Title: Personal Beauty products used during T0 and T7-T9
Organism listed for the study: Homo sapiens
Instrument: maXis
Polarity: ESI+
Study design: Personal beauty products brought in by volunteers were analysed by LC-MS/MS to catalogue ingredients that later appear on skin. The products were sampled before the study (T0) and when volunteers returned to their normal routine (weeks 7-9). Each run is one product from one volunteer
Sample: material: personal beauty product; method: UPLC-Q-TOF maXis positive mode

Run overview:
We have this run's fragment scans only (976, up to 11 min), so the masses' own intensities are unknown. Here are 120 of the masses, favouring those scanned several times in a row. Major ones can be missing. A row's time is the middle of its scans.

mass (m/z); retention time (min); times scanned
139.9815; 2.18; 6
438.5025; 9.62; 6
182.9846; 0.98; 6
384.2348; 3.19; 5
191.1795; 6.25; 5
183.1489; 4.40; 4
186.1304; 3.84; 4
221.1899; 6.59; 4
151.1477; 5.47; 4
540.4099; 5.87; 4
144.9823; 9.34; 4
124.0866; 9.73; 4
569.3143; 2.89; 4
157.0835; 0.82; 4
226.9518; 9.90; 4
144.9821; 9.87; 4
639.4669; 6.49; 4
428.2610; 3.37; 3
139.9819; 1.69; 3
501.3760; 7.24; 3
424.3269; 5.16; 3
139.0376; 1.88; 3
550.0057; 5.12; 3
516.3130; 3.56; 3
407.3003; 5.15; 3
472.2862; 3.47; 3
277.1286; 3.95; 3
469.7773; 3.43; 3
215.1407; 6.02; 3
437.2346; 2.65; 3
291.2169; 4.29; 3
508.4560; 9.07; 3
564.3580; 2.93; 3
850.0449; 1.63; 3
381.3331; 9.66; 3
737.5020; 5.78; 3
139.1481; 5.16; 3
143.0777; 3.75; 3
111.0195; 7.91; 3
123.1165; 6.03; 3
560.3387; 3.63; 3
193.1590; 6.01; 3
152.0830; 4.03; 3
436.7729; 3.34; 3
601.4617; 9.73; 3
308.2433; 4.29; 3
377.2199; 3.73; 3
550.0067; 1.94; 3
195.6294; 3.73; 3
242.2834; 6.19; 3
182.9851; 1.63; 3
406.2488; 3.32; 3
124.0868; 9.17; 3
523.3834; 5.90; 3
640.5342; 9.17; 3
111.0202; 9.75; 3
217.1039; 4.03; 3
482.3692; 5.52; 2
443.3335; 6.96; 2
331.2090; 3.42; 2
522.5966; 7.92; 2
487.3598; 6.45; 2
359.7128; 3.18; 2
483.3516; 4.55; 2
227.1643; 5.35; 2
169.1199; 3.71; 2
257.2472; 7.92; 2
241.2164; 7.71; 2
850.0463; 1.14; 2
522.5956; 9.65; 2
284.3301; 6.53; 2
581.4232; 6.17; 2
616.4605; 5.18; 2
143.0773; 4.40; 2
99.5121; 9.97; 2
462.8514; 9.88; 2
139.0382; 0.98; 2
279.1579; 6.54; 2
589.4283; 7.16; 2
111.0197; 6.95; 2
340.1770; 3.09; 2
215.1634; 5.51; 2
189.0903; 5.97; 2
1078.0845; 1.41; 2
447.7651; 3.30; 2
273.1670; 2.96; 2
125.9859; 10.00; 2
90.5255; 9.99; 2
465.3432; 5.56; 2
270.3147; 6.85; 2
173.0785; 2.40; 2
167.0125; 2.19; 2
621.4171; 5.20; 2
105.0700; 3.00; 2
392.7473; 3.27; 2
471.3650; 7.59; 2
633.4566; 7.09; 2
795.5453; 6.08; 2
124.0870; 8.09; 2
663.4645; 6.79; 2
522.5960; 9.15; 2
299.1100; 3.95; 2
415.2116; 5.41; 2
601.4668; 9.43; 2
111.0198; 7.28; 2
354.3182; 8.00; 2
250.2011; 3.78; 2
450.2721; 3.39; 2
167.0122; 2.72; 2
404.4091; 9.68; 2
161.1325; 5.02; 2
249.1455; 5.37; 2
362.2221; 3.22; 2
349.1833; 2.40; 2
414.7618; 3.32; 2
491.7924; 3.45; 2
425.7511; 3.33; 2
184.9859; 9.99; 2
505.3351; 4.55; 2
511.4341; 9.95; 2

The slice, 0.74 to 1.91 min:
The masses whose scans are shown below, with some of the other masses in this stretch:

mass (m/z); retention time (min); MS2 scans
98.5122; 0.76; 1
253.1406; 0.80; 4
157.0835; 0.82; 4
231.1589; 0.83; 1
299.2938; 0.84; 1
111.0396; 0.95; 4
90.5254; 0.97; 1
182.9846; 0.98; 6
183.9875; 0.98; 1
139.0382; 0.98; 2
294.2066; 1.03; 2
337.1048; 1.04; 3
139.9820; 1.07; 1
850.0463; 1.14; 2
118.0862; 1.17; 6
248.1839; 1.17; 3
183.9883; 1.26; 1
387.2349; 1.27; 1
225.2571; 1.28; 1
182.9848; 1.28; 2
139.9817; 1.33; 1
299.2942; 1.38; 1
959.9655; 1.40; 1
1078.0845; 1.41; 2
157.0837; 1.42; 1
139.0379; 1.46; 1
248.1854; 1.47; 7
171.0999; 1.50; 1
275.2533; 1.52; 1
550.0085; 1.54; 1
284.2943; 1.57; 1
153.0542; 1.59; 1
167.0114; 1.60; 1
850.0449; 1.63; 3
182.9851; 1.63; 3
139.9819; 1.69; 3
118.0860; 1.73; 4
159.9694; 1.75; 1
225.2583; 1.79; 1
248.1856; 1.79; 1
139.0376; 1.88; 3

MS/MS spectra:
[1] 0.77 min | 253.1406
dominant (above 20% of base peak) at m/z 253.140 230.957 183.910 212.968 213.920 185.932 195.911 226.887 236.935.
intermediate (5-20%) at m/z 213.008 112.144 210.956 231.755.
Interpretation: Tentative composition C12H22NaO4+. Another ion of the same compound would help confirm this. Much of the strong signal is not assigned to this ion.

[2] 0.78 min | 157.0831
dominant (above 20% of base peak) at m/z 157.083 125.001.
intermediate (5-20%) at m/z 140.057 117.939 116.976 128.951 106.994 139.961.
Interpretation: Tentative composition C6H14NaO3+. Another ion of the same compound would help confirm this.

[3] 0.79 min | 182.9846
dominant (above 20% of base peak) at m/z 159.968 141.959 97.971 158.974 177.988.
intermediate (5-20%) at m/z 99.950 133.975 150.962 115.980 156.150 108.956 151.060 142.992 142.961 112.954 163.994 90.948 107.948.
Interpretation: Likely inorganic or metal-containing ion. A better scan would help confirm this.

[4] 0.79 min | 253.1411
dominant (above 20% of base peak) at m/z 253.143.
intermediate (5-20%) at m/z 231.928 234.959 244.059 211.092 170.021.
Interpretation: Tentative composition C12H22NaO4+. Another ion of the same compound would help confirm this.

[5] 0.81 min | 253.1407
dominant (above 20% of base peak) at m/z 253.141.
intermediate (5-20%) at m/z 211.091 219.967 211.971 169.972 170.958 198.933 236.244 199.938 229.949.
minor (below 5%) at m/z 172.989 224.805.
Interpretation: Tentative composition C12H22NaO4+. Another ion of the same compound would help confirm this.

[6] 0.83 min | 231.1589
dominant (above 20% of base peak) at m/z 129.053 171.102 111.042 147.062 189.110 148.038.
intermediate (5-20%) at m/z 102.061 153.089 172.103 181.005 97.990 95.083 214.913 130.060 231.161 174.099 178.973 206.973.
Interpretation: Likely formula C12H22O4 ([M+H]+, ion C12H23O4+). Much of the strong signal is not assigned to this ion.

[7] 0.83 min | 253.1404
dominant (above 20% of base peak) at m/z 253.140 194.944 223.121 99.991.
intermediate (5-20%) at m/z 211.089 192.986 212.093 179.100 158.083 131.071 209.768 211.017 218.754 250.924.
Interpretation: Tentative composition C12H22NaO4+. Another ion of the same compound would help confirm this. Much of the strong signal is not assigned to this ion.

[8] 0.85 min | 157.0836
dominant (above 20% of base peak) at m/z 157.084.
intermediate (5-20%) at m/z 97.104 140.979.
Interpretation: Tentative composition C6H14NaO3+. Another ion of the same compound would help confirm this.

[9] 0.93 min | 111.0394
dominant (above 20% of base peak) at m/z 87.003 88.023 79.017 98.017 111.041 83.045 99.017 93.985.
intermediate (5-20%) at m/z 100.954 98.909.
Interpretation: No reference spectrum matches. No formula scored well. Neutral losses: CO to 83.045.

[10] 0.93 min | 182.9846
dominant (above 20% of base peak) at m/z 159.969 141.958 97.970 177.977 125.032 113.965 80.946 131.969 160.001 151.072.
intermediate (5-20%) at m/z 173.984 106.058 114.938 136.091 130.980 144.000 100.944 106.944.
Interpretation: Likely inorganic or metal-containing ion. A better scan would help confirm this.

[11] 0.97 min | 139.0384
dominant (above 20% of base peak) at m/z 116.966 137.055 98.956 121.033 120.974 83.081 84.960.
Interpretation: Ion formula C7H7O3+; adduct and structure open. A better scan would help confirm this. Much of the strong signal is not assigned to this ion.

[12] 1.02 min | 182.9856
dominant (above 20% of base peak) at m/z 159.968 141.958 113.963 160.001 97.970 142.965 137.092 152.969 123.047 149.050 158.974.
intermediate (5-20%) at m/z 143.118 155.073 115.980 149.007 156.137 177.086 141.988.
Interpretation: Likely inorganic or metal-containing ion. A better scan would help confirm this.

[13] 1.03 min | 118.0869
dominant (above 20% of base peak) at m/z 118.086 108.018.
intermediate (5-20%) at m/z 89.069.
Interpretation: Tentative composition C5H12NO2+. A better scan would help confirm this.

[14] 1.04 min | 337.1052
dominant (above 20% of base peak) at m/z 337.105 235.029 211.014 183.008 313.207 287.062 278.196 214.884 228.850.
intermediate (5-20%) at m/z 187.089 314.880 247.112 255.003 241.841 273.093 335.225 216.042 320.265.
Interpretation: Tentative composition C18H18NaO5+. Another ion of the same compound would help confirm this. Much of the strong signal is not assigned to this ion.

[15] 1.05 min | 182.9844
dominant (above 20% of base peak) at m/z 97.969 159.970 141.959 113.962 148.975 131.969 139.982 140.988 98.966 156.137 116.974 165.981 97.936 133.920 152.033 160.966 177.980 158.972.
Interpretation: Likely inorganic or metal-containing ion. A better scan would help confirm this.

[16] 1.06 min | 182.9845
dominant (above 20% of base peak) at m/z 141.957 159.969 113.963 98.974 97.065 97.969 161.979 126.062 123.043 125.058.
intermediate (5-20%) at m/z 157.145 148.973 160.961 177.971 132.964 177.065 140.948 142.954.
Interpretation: Likely inorganic or metal-containing ion. A better scan would help confirm this.

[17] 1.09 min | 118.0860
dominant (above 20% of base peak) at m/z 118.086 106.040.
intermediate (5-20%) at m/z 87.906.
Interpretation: Tentative composition C5H12NO2+. A better scan would help confirm this.

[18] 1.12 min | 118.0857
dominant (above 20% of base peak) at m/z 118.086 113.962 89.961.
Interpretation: Tentative composition C5H12NO2+. A better scan would help confirm this.

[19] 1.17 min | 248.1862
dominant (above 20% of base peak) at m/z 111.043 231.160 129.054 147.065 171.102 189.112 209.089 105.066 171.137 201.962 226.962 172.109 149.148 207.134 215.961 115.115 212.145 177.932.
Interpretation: Ion formula C12H26NO4+; adduct and structure open.
Assigned peaks: 111.043: C6H7O2+; 129.054: C6H9O3+; 147.065: C6H11O4+ (loss of C6H15N); 171.102: C9H15O3+; 171.137: C10H19O2+ (loss of C2H7NO2); 189.112: C9H17O4+ (loss of C3H9N); 231.160: C12H23O4+ (loss of NH3)

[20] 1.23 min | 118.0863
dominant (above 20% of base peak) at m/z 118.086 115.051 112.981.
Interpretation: Tentative composition C5H12NO2+. A better scan would help confirm this.

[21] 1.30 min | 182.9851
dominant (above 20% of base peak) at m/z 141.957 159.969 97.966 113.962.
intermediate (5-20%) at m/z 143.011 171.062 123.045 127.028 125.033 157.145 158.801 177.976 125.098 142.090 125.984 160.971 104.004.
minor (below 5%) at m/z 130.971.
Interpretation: Likely inorganic or metal-containing ion. A better scan would help confirm this.

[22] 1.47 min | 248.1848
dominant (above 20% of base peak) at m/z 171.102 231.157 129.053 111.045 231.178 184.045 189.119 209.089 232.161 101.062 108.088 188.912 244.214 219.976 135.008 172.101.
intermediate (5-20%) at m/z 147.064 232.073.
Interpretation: Tentative composition C12H26NO4+. Much of the strong signal is not assigned to this ion.

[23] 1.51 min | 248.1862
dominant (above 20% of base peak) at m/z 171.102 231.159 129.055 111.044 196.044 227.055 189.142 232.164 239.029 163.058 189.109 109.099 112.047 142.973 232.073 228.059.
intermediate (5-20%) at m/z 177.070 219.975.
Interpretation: Ion formula C12H26NO4+; adduct and structure open. Much of the strong signal is not assigned to this ion.

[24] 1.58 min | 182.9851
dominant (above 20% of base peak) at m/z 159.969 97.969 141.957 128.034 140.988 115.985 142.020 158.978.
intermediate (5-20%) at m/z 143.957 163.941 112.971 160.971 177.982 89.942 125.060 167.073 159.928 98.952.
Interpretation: Likely inorganic or metal-containing ion. A better scan would help confirm this.

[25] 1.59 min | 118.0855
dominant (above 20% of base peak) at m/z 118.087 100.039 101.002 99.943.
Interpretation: Tentative composition C5H12NO2+. A better scan would help confirm this.

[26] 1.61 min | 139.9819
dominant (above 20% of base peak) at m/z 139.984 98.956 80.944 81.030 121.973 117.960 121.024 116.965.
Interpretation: Likely inorganic or metal-containing ion. A better scan would help confirm this.

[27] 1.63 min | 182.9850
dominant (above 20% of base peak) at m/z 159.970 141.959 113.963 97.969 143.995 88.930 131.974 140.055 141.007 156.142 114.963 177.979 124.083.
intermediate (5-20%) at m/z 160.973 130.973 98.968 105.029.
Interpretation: Likely inorganic or metal-containing ion.

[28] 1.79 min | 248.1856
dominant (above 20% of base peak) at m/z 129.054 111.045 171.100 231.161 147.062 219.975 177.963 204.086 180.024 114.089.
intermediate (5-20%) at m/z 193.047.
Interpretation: Ion formula C12H26NO4+; adduct and structure open.

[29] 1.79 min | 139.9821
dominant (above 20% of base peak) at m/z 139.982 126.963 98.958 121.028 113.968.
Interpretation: Likely inorganic or metal-containing ion. A better scan would help confirm this.

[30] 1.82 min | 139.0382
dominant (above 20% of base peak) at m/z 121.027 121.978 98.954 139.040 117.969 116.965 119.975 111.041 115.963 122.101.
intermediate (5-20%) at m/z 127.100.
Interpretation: Tentative composition C7H7O3+. A better scan would help confirm this. Much of the strong signal is not assigned to this ion.

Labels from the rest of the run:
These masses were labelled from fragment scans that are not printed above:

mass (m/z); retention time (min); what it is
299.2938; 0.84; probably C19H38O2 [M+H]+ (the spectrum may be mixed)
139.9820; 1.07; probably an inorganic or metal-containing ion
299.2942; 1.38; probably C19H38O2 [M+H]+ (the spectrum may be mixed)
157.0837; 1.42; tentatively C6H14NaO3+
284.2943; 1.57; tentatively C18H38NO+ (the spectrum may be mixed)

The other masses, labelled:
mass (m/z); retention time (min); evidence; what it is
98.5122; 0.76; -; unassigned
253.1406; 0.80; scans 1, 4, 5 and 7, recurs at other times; tentatively C12H22NaO4+ (the spectrum may be mixed) (perhaps background, or a peak's tail)
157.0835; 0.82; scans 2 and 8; tentatively C6H14NaO3+
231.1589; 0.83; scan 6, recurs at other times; probably C12H22O4 [M+H]+ (the spectrum may be mixed) (perhaps background, or a peak's tail)
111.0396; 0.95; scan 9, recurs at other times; unassigned (perhaps background, or a peak's tail)
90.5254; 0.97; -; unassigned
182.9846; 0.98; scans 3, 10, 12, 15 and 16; probably an inorganic or metal-containing ion
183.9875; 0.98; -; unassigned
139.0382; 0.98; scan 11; probably C7H7O3+ (the spectrum may be mixed)
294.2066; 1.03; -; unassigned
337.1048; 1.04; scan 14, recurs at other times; tentatively C18H18NaO5+ (the spectrum may be mixed) (perhaps background, or a peak's tail)
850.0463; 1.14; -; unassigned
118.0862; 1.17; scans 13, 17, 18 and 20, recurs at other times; tentatively C5H12NO2+ (perhaps background, or a peak's tail)
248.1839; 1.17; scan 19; C12H26NO4+
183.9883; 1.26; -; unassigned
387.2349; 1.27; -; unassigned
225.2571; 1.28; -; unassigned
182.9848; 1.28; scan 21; probably an inorganic or metal-containing ion
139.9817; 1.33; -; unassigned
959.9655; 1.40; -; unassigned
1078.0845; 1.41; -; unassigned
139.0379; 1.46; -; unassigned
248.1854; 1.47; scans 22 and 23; tentatively C12H26NO4+ (the spectrum may be mixed)
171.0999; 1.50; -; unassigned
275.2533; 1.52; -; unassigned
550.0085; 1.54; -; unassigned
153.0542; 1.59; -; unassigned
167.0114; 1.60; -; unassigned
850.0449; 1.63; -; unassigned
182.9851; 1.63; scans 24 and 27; probably an inorganic or metal-containing ion
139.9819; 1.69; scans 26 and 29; probably an inorganic or metal-containing ion
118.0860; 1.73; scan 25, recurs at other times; tentatively C5H12NO2+ (perhaps background, or a peak's tail)
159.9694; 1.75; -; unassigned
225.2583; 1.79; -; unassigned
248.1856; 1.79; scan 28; probably C12H26NO4+
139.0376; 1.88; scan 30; tentatively C7H7O3+ (the spectrum may be mixed)